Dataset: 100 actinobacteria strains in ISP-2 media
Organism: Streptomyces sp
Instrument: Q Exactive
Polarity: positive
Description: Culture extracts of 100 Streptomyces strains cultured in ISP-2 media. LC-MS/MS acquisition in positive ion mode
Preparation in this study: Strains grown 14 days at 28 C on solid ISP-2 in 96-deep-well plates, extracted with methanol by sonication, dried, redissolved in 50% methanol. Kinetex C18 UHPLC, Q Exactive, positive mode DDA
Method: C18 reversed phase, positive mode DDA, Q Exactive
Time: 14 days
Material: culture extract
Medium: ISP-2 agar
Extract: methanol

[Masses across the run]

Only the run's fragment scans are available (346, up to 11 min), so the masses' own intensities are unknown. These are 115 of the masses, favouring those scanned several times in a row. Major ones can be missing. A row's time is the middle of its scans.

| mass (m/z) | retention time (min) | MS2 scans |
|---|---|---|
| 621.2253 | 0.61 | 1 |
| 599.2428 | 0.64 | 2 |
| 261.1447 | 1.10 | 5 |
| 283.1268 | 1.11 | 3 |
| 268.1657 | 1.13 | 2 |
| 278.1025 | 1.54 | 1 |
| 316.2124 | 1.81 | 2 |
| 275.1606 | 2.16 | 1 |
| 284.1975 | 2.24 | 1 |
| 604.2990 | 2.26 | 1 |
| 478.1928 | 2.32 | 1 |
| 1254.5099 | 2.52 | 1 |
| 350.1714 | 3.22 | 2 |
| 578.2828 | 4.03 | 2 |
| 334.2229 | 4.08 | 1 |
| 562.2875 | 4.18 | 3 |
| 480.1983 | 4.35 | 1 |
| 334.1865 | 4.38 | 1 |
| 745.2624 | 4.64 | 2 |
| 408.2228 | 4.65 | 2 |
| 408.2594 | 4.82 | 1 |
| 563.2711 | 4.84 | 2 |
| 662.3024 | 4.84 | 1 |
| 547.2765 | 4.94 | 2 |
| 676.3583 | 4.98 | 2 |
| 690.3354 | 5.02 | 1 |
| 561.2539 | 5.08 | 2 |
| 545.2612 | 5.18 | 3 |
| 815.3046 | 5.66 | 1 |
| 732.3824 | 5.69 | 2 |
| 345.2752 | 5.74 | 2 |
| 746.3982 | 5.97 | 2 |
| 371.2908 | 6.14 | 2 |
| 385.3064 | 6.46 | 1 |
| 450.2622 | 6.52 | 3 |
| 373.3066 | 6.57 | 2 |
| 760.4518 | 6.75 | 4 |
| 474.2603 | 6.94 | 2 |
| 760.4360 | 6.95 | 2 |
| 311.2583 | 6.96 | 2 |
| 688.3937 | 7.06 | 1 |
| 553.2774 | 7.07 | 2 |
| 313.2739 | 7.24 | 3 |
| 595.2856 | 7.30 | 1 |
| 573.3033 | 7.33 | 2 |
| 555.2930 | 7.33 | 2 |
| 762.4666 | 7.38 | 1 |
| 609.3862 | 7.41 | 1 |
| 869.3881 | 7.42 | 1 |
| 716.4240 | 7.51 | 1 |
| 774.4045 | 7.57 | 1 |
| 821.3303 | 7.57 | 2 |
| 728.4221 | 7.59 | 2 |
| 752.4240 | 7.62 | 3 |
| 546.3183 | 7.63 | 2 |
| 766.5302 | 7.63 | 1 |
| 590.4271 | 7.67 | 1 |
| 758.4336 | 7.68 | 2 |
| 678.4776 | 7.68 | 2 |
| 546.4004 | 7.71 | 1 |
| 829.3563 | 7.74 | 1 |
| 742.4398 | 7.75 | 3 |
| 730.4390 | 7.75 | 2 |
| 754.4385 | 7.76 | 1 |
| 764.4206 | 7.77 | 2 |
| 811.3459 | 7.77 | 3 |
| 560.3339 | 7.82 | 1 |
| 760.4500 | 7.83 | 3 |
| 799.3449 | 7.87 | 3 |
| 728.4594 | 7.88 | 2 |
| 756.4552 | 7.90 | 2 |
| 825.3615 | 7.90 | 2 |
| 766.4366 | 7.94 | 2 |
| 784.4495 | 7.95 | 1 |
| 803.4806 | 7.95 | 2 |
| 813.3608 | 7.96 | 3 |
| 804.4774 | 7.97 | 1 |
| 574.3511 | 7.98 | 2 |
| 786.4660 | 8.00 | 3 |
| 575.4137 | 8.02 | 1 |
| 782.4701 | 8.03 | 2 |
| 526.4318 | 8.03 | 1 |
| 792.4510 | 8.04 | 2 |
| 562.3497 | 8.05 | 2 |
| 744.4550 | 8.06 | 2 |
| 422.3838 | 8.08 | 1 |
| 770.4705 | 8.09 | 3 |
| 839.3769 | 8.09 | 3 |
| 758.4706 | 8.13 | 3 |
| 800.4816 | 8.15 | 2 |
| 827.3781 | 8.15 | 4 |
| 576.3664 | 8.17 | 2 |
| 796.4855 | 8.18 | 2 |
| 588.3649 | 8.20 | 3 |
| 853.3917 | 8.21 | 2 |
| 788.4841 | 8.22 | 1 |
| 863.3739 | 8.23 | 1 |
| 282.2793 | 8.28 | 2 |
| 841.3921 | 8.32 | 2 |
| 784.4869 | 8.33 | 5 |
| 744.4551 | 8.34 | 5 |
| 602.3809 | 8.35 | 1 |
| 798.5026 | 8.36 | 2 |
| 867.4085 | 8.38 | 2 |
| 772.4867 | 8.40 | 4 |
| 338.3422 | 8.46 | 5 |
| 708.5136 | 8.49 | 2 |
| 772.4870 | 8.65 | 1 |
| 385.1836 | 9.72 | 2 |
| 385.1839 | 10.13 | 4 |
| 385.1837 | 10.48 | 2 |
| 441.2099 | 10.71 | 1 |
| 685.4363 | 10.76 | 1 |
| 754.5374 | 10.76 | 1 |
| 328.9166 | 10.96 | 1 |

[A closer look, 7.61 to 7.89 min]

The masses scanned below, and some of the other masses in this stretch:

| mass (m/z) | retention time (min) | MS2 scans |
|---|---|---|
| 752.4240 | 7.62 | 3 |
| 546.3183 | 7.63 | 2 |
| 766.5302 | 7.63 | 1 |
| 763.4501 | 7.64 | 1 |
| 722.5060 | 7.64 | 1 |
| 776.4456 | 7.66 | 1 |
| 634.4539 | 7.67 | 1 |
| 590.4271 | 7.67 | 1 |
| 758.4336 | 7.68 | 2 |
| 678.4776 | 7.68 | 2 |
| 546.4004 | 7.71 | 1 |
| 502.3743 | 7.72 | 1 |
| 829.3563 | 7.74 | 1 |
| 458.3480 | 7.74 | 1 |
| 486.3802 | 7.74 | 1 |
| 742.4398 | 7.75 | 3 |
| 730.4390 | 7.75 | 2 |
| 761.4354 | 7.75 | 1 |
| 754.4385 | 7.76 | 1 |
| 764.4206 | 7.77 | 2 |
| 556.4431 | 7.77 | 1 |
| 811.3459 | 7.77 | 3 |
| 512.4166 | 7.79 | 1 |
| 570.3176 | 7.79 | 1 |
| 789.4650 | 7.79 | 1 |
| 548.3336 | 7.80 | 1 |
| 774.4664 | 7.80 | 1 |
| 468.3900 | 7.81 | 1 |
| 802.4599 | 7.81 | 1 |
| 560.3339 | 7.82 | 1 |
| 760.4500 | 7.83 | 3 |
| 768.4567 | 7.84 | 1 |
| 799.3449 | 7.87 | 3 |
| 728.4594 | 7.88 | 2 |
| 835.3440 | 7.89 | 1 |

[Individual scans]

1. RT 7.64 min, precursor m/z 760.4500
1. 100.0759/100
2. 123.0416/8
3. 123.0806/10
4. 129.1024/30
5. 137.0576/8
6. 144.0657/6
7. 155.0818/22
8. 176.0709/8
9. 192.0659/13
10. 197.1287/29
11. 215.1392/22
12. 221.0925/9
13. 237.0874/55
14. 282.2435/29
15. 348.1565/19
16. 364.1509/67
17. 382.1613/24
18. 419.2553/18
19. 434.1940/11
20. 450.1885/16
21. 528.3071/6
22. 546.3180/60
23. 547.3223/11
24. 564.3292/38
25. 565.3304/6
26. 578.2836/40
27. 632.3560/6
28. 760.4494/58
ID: Ion C39H62N5O10+, likely [M+H]+ of C39H61N5O10; structure open. This scan alone may not settle the call. Confidence 0.74.
Assigned peaks:
  760.4494 precursor
  578.2836 C27H40N5O9+
  546.3180 C29H44N3O7+
  528.3071 C29H42N3O6+
  419.2553 C23H35N2O5+
  382.1613 C17H24N3O7+
  364.1509 C17H22N3O6+
  348.1565 C17H22N3O5+
  282.2435 C17H32NO2+
  237.0874 C11H13N2O4+
  221.0925 C11H13N2O3+
  215.1392 C10H19N2O3+
  197.1287 C10H17N2O2+
  192.0659 C10H10NO3+
  176.0709 C10H10NO2+
  155.0818 C7H11N2O2+
  144.0657 C6H10NO3+
  129.1024 C6H13N2O+
  123.0806 C8H11O+
  100.0759 C5H10NO+
Ranked candidates for C39H61N5O10 [M+H]+:
  CCCCCCCCCCCC(=O)N(O)CCCCC(NC(=O)C1(C)COC(c2ccccc2O)=N1)C(=O)OC(C)CC(=O)NC1CCCCN(O)C1=O 0.37
  other 0.63

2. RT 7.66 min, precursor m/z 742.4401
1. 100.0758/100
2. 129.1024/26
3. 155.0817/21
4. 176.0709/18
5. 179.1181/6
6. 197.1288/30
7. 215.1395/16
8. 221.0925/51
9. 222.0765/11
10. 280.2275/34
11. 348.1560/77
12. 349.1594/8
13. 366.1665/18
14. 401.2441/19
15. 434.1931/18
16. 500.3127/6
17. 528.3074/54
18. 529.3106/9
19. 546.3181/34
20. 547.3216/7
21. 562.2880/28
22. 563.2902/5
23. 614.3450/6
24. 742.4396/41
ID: Comes out with scan 1, and together they fit one molecule, C39H61N5O10, as [M+H]+ there and [M+H-H2O]+ here. The ion is then C39H60N5O9+.
Assigned peaks:
  742.4396 precursor
  562.2880 C27H40N5O8+
  546.3181 C29H44N3O7+
  528.3074 C29H42N3O6+
  500.3127 C28H42N3O5+
  434.1931 C21H28N3O7+
  401.2441 C23H33N2O4+
  366.1665 C17H24N3O6+
  348.1560 C17H22N3O5+
  280.2275 C17H30NO2+
  221.0925 C11H13N2O3+
  215.1395 C10H19N2O3+
  197.1288 C10H17N2O2+
  179.1181 C10H15N2O+
  176.0709 C10H10NO2+
  155.0817 C7H11N2O2+
  129.1024 C6H13N2O+
  100.0758 C5H10NO+
Ranked candidates for C39H59N5O9 [M+H]+:
  CCCCCCCCCCCC(OC(=O)C(CCCCN(O)C(C)=O)NC(=O)c1coc(-c2ccccc2)n1)C(C)C(=O)NC1CCCCN(O)C1=O (in silico) 0.10
  Nocardimicin C, CCCCCCCCCCCC(OC(=O)C(CCCCN(O)C(C)=O)NC(=O)c1coc(-c2ccccc2O)n1)C(C)C(=O)NC1CCCCNC1=O 0.04
  other 0.86

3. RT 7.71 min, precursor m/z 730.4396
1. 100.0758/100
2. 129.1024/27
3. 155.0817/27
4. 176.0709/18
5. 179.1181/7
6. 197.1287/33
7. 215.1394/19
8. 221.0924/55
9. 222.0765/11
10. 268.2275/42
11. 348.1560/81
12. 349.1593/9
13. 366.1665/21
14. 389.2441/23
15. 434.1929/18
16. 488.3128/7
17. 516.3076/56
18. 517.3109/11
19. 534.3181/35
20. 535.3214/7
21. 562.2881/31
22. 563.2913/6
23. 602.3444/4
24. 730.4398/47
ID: Ion C38H60N5O9+, likely [M+H]+ of C38H59N5O9; structure open. This scan alone may not settle the call. Confidence 0.75.
Assigned peaks:
  730.4398 precursor
  562.2881 C27H40N5O8+
  534.3181 C28H44N3O7+
  516.3076 C28H42N3O6+
  488.3128 C27H42N3O5+
  434.1929 C21H28N3O7+
  389.2441 C22H33N2O4+
  366.1665 C17H24N3O6+
  348.1560 C17H22N3O5+
  268.2275 C16H30NO2+
  221.0924 C11H13N2O3+
  215.1394 C10H19N2O3+
  197.1287 C10H17N2O2+
  179.1181 C10H15N2O+
  176.0709 C10H10NO2+
  155.0817 C7H11N2O2+
  129.1024 C6H13N2O+
  100.0758 C5H10NO+

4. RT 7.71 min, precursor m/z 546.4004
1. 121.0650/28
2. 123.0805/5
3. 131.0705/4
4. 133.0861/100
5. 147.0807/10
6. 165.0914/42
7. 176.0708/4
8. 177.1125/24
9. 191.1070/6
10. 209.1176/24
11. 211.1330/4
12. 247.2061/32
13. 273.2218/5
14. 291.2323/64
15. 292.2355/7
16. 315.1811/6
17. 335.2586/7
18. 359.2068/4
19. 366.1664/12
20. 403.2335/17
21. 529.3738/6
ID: Tentatively CCCCCCCCCc1ccc(OCCOCCOCCOCCOCCOCCOCCO)cc1 or a related isomer (C29H52O8, [M+NH4]+). Confidence 0.51.
Assigned peaks:
  529.3738 C29H53O8+ loss of NH3
  403.2335 C20H35O8+
  359.2068 C18H31O7+
  315.1811 C16H27O6+
  291.2323 C19H31O2+
  273.2218 C19H29O+
  247.2061 C17H27O+
  211.1330 C12H19O3+
  209.1176 C12H17O3+
  191.1070 C12H15O2+
  176.0708 C10H10NO2+
  165.0914 C10H13O2+
  147.0807 C10H11O+
  131.0705 C6H11O3+
  123.0805 C8H11O+
  121.0650 C8H9O+
Ranked candidates for C29H52O8 [M+NH4]+:
  CCCCCCCCCc1ccc(OCCOCCOCCOCCOCCOCCOCCO)cc1 0.21
  CCCCCCC(C)(C)c1ccc(OCCOCCOCCOCCOCCOCCOCCO)cc1 0.17
  other 0.62

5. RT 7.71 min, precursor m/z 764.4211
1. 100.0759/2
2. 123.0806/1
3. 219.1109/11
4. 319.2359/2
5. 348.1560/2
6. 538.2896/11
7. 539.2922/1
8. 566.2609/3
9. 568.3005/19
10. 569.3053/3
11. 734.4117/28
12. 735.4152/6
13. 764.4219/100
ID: Ion formula probably C39H59N5NaO9+. Confidence 0.67.
Assigned peaks:
  764.4219 precursor
  734.4117 C38H57N5NaO8+ loss of CH2O
  319.2359 C17H32N2NaO2+
  219.1109 C10H16N2NaO2+
  123.0806 C8H11O+
  100.0759 C5H10NO+

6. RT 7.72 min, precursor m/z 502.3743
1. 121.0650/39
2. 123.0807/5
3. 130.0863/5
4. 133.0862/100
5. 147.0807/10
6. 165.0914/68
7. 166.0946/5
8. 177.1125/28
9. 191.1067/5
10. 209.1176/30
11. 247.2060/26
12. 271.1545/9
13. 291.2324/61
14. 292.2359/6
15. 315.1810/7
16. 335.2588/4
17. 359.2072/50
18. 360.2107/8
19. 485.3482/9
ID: Tentatively CCCCCCCCCc1ccc(OCCOCCOCCOCCOCCOCCO)cc1 or a related isomer (C27H48O7, [M+NH4]+). Confidence 0.51.
Assigned peaks:
  485.3482 C27H49O7+ loss of NH3
  359.2072 C18H31O7+
  315.1810 C16H27O6+
  271.1545 C14H23O5+
  247.2060 C17H27O+
  209.1176 C12H17O3+
  191.1067 C12H15O2+
  165.0914 C10H13O2+
  147.0807 C10H11O+
  123.0807 C8H11O+
  121.0650 C8H9O+
Ranked candidates for C27H48O7 [M+NH4]+:
  CCCCCCCCCc1ccc(OCCOCCOCCOCCOCCOCCO)cc1 0.37
  CCCCCCC(C)(C)c1ccc(OCCOCCOCCOCCOCCOCCO)cc1 0.29
  CCC(C)CCC(CC)c1ccc(OCCOCCOCCOCCOCCOCCO)cc1 0.04
  other 0.30

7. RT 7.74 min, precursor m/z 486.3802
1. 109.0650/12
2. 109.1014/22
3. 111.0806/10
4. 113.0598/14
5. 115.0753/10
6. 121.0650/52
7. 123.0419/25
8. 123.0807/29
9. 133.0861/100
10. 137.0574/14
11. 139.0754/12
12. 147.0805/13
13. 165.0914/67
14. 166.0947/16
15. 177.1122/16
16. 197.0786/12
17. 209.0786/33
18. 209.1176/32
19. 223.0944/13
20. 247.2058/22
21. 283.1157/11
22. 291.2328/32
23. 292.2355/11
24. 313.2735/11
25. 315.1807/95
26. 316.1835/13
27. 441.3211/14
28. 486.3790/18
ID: Ion formula probably C27H52NO6+. Confidence 0.51.
Assigned peaks:
  486.3790 precursor
  441.3211 C25H45O6+ loss of C2H7N
  315.1807 C16H27O6+
  313.2735 C19H37O3+
  247.2058 C17H27O+
  209.1176 C12H17O3+
  165.0914 C10H13O2+
  147.0805 C10H11O+
  139.0754 C8H11O2+
  123.0807 C8H11O+
  121.0650 C8H9O+
  115.0753 C6H11O2+
  113.0598 C6H9O2+
  111.0806 C7H11O+
  109.1014 C8H13+
  109.0650 C7H9O+

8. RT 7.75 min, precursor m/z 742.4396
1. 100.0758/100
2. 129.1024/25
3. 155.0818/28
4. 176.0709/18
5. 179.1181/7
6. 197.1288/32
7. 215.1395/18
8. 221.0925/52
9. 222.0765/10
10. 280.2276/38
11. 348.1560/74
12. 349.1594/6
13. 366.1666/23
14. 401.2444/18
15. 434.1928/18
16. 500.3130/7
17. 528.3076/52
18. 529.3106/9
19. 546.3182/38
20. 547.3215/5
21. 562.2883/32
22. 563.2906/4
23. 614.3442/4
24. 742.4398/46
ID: Comes out with scan 1, and together they fit one molecule, C39H61N5O10, as [M+H]+ there and [M+H-H2O]+ here. The ion is then C39H60N5O9+.
Assigned peaks:
  742.4398 precursor
  614.3442 C33H48N3O8+
  562.2883 C27H40N5O8+
  546.3182 C29H44N3O7+
  528.3076 C29H42N3O6+
  500.3130 C28H42N3O5+
  434.1928 C21H28N3O7+
  401.2444 C23H33N2O4+
  366.1666 C17H24N3O6+
  348.1560 C17H22N3O5+
  280.2276 C17H30NO2+
  221.0925 C11H13N2O3+
  215.1395 C10H19N2O3+
  197.1288 C10H17N2O2+
  179.1181 C10H15N2O+
  176.0709 C10H10NO2+
  155.0818 C7H11N2O2+
  129.1024 C6H13N2O+
  100.0758 C5H10NO+
Ranked candidates for C39H59N5O9 [M+H]+:
  CCCCCCCCCCCC(OC(=O)C(CCCCN(O)C(C)=O)NC(=O)c1coc(-c2ccccc2)n1)C(C)C(=O)NC1CCCCN(O)C1=O (in silico) 0.12
  Nocardimicin C, CCCCCCCCCCCC(OC(=O)C(CCCCN(O)C(C)=O)NC(=O)c1coc(-c2ccccc2O)n1)C(C)C(=O)NC1CCCCNC1=O 0.05
  other 0.83

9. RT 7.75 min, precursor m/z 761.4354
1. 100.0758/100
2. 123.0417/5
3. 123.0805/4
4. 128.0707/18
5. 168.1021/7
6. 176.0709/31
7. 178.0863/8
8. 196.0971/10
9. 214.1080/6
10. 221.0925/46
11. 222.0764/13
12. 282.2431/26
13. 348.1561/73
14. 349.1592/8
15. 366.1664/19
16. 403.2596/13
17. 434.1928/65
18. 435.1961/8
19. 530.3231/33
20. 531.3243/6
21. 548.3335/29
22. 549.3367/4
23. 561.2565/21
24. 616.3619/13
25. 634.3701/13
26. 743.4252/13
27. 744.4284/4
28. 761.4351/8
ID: Precursor loses H2O to 743.4252. Small ions: 128.0707 C6H10NO2+, 100.0758 C5H10NO+. Formula: undetermined. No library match.

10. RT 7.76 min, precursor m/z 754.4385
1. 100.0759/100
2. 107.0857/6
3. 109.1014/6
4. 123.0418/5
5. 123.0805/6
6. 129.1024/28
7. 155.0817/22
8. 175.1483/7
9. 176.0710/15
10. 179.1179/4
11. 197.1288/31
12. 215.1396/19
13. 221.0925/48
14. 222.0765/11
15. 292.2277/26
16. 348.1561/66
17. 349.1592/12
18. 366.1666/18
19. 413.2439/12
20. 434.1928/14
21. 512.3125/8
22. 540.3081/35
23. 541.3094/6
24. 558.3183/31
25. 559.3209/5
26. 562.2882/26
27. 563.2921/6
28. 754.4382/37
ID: Ion formula probably C40H60N5O9+. This ion alone may not settle the call. Confidence 0.65.
Assigned peaks:
  754.4382 precursor
  558.3183 C30H44N3O7+
  540.3081 C30H42N3O6+
  512.3125 C29H42N3O5+
  434.1928 C21H28N3O7+
  413.2439 C24H33N2O4+
  366.1666 C17H24N3O6+
  348.1561 C17H22N3O5+
  292.2277 C18H30NO2+
  221.0925 C11H13N2O3+
  215.1396 C10H19N2O3+
  197.1288 C10H17N2O2+
  179.1179 C10H15N2O+
  176.0710 C10H10NO2+
  175.1483 C13H19+
  155.0817 C7H11N2O2+
  129.1024 C6H13N2O+
  123.0805 C8H11O+
  109.1014 C8H13+
  107.0857 C8H11+
  100.0759 C5H10NO+

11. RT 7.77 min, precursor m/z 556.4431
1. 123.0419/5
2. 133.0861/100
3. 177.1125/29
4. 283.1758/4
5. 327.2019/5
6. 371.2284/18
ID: Tentatively Octaethylene glycol monododecyl ether, CCCCCCCCCCCCOCCOCCOCCOCCOCCOCCOCCOCCO or a related isomer (C28H58O9, [M+NH4]+). Confidence 0.68.
Assigned peaks:
  371.2284 C16H35O9+
  327.2019 C14H31O8+
  283.1758 C12H27O7+
  177.1125 C8H17O4+
  133.0861 C6H13O3+

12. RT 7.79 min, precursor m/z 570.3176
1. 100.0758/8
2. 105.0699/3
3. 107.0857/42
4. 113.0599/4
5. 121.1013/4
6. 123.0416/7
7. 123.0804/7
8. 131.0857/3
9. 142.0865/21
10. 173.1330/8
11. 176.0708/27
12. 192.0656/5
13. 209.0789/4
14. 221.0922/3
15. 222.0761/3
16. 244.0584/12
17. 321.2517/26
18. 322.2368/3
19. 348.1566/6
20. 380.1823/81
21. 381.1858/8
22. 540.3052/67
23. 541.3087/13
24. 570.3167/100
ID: Precursor loses CH2O to 540.3052. Small ions: 173.1330 C13H17+, 142.0865 C7H12NO2+, 121.1013 C9H13+, 113.0599 C6H9O2+, 107.0857 C8H11+, 100.0758 C5H10NO+. Candidate ion formulas, none certain: C31H44N3O7+, score 0.16. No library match.

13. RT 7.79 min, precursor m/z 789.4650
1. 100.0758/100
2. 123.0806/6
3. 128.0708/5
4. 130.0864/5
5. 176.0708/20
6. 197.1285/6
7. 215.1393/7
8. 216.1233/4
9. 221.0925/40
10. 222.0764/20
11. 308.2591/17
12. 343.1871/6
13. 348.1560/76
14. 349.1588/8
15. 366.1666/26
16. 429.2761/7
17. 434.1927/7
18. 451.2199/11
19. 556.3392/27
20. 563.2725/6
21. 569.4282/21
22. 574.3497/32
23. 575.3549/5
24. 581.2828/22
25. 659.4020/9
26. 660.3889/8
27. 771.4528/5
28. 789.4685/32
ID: Small ions: 123.0806 C8H11O+, 100.0758 C5H10NO+. Formula: undetermined. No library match.

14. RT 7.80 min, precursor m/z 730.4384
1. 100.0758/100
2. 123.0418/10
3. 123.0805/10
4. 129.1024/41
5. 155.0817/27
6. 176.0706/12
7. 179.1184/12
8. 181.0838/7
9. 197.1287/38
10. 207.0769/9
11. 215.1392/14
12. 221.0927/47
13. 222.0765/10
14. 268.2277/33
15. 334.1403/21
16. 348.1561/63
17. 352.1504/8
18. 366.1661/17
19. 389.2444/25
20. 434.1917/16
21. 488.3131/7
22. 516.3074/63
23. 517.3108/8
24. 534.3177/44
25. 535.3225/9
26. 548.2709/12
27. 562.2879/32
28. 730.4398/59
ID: Ion C38H60N5O9+, likely [M+H]+ of C38H59N5O9; structure open. This scan alone may not settle the call. Confidence 0.75.
Assigned peaks:
  730.4398 precursor
  562.2879 C27H40N5O8+
  548.2709 C26H38N5O8+
  534.3177 C28H44N3O7+
  516.3074 C28H42N3O6+
  488.3131 C27H42N3O5+
  434.1917 C21H28N3O7+
  389.2444 C22H33N2O4+
  366.1661 C17H24N3O6+
  352.1504 C16H22N3O6+
  348.1561 C17H22N3O5+
  334.1403 C16H20N3O5+
  268.2277 C16H30NO2+
  221.0927 C11H13N2O3+
  215.1392 C10H19N2O3+
  207.0769 C10H11N2O3+
  197.1287 C10H17N2O2+
  179.1184 C10H15N2O+
  176.0706 C10H10NO2+
  155.0817 C7H11N2O2+
  129.1024 C6H13N2O+
  123.0805 C8H11O+
  123.0418 C5H5N3O+•
  100.0758 C5H10NO+

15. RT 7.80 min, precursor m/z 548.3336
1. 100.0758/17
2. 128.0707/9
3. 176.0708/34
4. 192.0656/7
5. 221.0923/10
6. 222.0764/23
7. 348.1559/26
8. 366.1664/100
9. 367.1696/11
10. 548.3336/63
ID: Candidate ion formulas, none certain: C29H46N3O7+, score 0.52. If right, neutral C29H45N3O7, [M+H]+. Under C29H46N3O7+: assigned product ions: 366.1664 C17H24N3O6+, 348.1559 C17H22N3O5+, 222.0764 C11H12NO4+, 221.0923 C11H13N2O3+, 192.0656 C10H10NO3+, 176.0708 C10H10NO2+, 128.0707 C6H10NO2+, 100.0758 C5H10NO+. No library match.

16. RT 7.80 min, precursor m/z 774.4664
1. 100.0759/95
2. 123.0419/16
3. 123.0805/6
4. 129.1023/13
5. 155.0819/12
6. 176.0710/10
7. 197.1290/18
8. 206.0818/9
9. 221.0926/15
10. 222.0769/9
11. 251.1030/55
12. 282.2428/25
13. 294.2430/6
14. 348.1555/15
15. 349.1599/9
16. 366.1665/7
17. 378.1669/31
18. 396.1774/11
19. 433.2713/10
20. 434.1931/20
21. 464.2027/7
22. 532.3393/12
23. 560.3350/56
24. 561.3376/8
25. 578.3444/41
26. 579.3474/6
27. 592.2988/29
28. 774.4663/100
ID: Ion formula probably C40H64N5O10+. This scan alone may not settle the call. Confidence 0.52.
Assigned peaks:
  774.4663 precursor
  592.2988 C28H42N5O9+
  560.3350 C30H46N3O7+
  464.2027 C22H30N3O8+
  434.1931 C21H28N3O7+
  433.2713 C24H37N2O5+
  396.1774 C18H26N3O7+
  378.1669 C18H24N3O6+
  366.1665 C17H24N3O6+
  348.1555 C17H22N3O5+
  294.2430 C18H32NO2+
  282.2428 C17H32NO2+
  251.1030 C12H15N2O4+
  221.0926 C11H13N2O3+
  206.0818 C11H12NO3+
  197.1290 C10H17N2O2+
  176.0710 C10H10NO2+
  155.0819 C7H11N2O2+
  129.1023 C6H13N2O+
  123.0805 C8H11O+
  123.0419 C5H5N3O+•
  100.0759 C5H10NO+
Ranked candidates for C40H63N5O10 [M+H]+:
  Nocardimicin G, CCCCCCCCCCCCCC(OC(=O)C(CCCCN(O)C=O)NC(=O)C1COC(c2ccccc2O)=N1)C(C)C(=O)NC1CCCCN(O)C1=O 0.27
  other 0.73

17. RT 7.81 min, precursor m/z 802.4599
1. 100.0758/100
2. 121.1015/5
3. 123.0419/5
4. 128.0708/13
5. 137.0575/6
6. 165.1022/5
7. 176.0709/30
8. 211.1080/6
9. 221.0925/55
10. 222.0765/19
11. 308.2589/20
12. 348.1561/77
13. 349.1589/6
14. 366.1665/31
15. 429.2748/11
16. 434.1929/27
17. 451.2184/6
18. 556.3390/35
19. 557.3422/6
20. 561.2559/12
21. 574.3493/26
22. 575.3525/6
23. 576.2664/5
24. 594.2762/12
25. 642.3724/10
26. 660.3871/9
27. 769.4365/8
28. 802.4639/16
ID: Ion C41H64N5O11+, likely [M+H]+ of C41H63N5O11; structure open. Confidence 0.79.
Assigned peaks:
  802.4639 precursor
  594.2762 C27H40N5O10+
  576.2664 C27H38N5O9+
  574.3493 C31H48N3O7+
  561.2559 C27H37N4O9+
  556.3390 C31H46N3O6+
  434.1929 C21H28N3O7+
  429.2748 C25H37N2O4+
  366.1665 C17H24N3O6+
  348.1561 C17H22N3O5+
  308.2589 C19H34NO2+
  221.0925 C11H13N2O3+
  211.1080 C10H15N2O3+
  176.0709 C10H10NO2+
  165.1022 C9H13N2O+
  128.0708 C6H10NO2+
  121.1015 C9H13+
  100.0758 C5H10NO+

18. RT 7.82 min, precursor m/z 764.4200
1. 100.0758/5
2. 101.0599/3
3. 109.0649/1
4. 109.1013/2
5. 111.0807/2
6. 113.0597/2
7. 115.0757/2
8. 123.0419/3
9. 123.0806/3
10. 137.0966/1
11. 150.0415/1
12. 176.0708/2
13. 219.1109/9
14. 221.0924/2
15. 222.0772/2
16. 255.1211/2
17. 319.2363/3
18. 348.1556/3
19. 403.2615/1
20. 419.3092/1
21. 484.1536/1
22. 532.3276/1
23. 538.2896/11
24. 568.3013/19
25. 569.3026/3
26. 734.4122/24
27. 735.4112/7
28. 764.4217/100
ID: Ion formula probably C39H59N5NaO9+. Confidence 0.67.
Assigned peaks:
  764.4217 precursor
  734.4122 C38H57N5NaO8+ loss of CH2O
  221.0924 C11H13N2O3+
  219.1109 C10H16N2NaO2+
  176.0708 C10H10NO2+
  150.0415 C5H4N5O+
  137.0966 C9H13O+
  123.0806 C8H11O+
  123.0419 C5H8NaO2+
  115.0757 C6H11O2+
  113.0597 C6H9O2+
  111.0807 C7H11O+
  109.1013 C8H13+
  109.0649 C7H9O+
  101.0599 C5H9O2+
  100.0758 C5H10NO+

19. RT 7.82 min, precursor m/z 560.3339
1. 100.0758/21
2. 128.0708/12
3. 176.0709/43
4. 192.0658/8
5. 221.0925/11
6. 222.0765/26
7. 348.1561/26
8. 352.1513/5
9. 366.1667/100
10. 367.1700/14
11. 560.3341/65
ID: Candidate ion formulas, none certain: C30H46N3O7+, score 0.79. If right, neutral C30H45N3O7, [M+H]+. Under C30H46N3O7+: assigned product ions: 366.1667 C17H24N3O6+, 352.1513 C16H22N3O6+, 348.1561 C17H22N3O5+, 222.0765 C11H12NO4+, 221.0925 C11H13N2O3+, 192.0658 C10H10NO3+, 176.0709 C10H10NO2+, 128.0708 C6H10NO2+, 100.0758 C5H10NO+. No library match.

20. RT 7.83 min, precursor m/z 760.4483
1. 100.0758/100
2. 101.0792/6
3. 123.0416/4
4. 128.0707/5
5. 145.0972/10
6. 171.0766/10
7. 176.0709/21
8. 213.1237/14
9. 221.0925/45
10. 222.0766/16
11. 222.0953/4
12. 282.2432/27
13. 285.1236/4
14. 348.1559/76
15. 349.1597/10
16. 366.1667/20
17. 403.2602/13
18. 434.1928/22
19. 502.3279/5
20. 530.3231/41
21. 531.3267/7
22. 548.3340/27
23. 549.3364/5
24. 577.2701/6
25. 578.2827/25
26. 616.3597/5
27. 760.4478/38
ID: Tentatively CCCCCCCCCCCC(=O)N(O)CCCCC(NC(=O)C1(C)COC(c2ccccc2O)=N1)C(=O)OC(C)CC(=O)NC1CCCCN(O)C1=O or a related isomer (C39H61N5O10, [M+H]+). Confidence 0.53. Likely class: Carboxylic acids and derivatives.
Assigned peaks:
  760.4478 precursor
  616.3597 C33H50N3O8+
  578.2827 C27H40N5O9+
  530.3231 C29H44N3O6+
  502.3279 C28H44N3O5+
  434.1928 C21H28N3O7+
  403.2602 C23H35N2O4+
  366.1667 C17H24N3O6+
  348.1559 C17H22N3O5+
  285.1236 C16H17N2O3+
  282.2432 C17H32NO2+
  221.0925 C11H13N2O3+
  213.1237 C10H17N2O3+
  176.0709 C10H10NO2+
  171.0766 C7H11N2O3+
  145.0972 C6H13N2O2+
  128.0707 C6H10NO2+
  100.0758 C5H10NO+

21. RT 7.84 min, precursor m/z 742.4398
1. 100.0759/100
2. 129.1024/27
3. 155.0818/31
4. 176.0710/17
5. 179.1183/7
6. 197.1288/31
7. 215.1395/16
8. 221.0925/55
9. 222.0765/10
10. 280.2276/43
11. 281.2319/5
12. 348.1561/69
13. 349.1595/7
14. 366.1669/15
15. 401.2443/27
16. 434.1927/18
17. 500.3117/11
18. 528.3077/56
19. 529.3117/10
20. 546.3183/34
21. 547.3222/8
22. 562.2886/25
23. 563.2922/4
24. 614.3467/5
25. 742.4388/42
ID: Comes out with scan 20, and the two masses fit one molecule, C39H61N5O10, as [M+H]+ there and [M+H-H2O]+ here. The ion is then C39H60N5O9+.
Assigned peaks:
  742.4388 precursor
  562.2886 C27H40N5O8+
  546.3183 C29H44N3O7+
  528.3077 C29H42N3O6+
  500.3117 C28H42N3O5+
  434.1927 C21H28N3O7+
  401.2443 C23H33N2O4+
  366.1669 C17H24N3O6+
  348.1561 C17H22N3O5+
  280.2276 C17H30NO2+
  221.0925 C11H13N2O3+
  215.1395 C10H19N2O3+
  197.1288 C10H17N2O2+
  179.1183 C10H15N2O+
  176.0710 C10H10NO2+
  155.0818 C7H11N2O2+
  129.1024 C6H13N2O+
  100.0759 C5H10NO+
Ranked candidates for C39H59N5O9 [M+H]+:
  CCCCCCCCCCCC(OC(=O)C(CCCCN(O)C(C)=O)NC(=O)c1coc(-c2ccccc2)n1)C(C)C(=O)NC1CCCCN(O)C1=O (in silico) 0.12
  Nocardimicin C, CCCCCCCCCCCC(OC(=O)C(CCCCN(O)C(C)=O)NC(=O)c1coc(-c2ccccc2O)n1)C(C)C(=O)NC1CCCCNC1=O 0.05
  other 0.83

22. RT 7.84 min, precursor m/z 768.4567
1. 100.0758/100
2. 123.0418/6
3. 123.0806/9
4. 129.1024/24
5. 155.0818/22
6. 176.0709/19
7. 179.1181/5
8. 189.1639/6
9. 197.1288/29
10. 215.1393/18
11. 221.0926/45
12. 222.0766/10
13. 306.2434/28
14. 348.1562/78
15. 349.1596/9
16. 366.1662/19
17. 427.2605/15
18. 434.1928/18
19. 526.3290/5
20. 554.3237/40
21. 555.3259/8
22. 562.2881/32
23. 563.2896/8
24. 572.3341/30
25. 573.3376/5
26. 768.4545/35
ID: Small ions: 129.1024 C6H13N2O+, 123.0806 C8H11O+, 100.0758 C5H10NO+. Formula: undetermined. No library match.

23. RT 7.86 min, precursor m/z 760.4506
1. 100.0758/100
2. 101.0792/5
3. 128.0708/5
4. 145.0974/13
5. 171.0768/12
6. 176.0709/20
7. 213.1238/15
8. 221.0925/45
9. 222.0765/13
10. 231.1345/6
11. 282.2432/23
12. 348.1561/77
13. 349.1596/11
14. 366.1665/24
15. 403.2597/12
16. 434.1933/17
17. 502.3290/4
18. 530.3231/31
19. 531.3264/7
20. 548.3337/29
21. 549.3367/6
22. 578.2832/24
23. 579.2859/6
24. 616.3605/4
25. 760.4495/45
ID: Tentatively CCCCCCCCCCCC(=O)N(O)CCCCC(NC(=O)C1(C)COC(c2ccccc2O)=N1)C(=O)OC(C)CC(=O)NC1CCCCN(O)C1=O or a related isomer (C39H61N5O10, [M+H]+). Confidence 0.53.
Assigned peaks:
  760.4495 precursor
  578.2832 C27H40N5O9+
  548.3337 C29H46N3O7+
  530.3231 C29H44N3O6+
  434.1933 C21H28N3O7+
  403.2597 C23H35N2O4+
  366.1665 C17H24N3O6+
  348.1561 C17H22N3O5+
  282.2432 C17H32NO2+
  231.1345 C10H19N2O4+
  221.0925 C11H13N2O3+
  213.1238 C10H17N2O3+
  176.0709 C10H10NO2+
  171.0768 C7H11N2O3+
  145.0974 C6H13N2O2+
  128.0708 C6H10NO2+
  100.0758 C5H10NO+

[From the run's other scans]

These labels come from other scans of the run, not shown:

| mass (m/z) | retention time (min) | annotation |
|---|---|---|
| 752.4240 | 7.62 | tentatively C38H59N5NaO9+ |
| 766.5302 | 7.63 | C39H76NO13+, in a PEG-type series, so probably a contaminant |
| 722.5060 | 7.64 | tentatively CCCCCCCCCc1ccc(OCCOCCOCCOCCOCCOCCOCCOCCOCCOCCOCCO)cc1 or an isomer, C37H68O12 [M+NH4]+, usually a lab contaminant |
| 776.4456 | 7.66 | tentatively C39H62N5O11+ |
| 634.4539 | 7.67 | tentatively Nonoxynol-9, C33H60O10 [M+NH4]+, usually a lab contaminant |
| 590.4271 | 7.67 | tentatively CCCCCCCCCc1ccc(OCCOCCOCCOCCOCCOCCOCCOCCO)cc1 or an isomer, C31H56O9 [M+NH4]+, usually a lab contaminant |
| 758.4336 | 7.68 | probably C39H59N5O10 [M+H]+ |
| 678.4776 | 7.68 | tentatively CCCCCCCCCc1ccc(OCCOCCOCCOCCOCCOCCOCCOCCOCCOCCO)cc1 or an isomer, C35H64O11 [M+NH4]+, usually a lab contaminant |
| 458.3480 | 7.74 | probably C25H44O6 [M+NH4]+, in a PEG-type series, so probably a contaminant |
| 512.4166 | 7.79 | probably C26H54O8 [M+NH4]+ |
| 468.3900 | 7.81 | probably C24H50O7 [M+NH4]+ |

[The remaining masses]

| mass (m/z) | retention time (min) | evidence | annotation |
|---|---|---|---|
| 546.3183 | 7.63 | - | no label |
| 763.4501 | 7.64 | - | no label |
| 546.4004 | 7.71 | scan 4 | tentatively CCCCCCCCCc1ccc(OCCOCCOCCOCCOCCOCCOCCO)cc1 or an isomer, C29H52O8 [M+NH4]+, usually a lab contaminant |
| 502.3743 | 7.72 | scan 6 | tentatively CCCCCCCCCc1ccc(OCCOCCOCCOCCOCCOCCO)cc1 or an isomer, C27H48O7 [M+NH4]+, usually a lab contaminant |
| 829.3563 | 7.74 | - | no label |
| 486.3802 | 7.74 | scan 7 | tentatively C27H52NO6+ |
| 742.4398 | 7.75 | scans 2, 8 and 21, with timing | probably [M+H-H2O]+ of the molecule that gives 760.4500 (C39H61N5O10) |
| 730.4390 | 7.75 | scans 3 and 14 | probably C38H59N5O9 [M+H]+ |
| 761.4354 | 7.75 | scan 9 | no label |
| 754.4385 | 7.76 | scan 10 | tentatively C40H60N5O9+ |
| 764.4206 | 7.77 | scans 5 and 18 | tentatively C39H59N5NaO9+ |
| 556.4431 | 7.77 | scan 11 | tentatively Octaethylene glycol monododecyl ether or an isomer, C28H58O9 [M+NH4]+, usually a lab contaminant |
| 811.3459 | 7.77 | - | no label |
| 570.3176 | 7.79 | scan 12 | no label |
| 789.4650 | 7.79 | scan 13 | no label |
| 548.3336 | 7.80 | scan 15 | no label |
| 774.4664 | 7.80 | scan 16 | tentatively C40H64N5O10+ |
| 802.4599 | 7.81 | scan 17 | probably C41H63N5O11 [M+H]+ |
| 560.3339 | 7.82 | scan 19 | no label |
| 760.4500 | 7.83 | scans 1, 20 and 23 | tentatively CCCCCCCCCCCC(=O)N(O)CCCCC(NC(=O)C1(C)COC(c2ccccc2O)=N1)C(=O)OC(C)CC(=O)NC1CCCCN(O)C1=O or an isomer, C39H61N5O10 [M+H]+ |
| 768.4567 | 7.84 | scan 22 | no label |
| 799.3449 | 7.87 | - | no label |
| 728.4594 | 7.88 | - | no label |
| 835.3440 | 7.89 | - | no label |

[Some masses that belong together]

- At 7.83 min, 2 masses probably come from one molecule, tentatively CCCCCCCCCCCC(=O)N(O)CCCCC(NC(=O)C1(C)COC(c2ccccc2O)=N1)C(=O)OC(C)CC(=O)NC1CCCCN(O)C1=O or an isomer (C39H61N5O10): 760.4500 [M+H]+ and 742.4398 [M+H-H2O]+.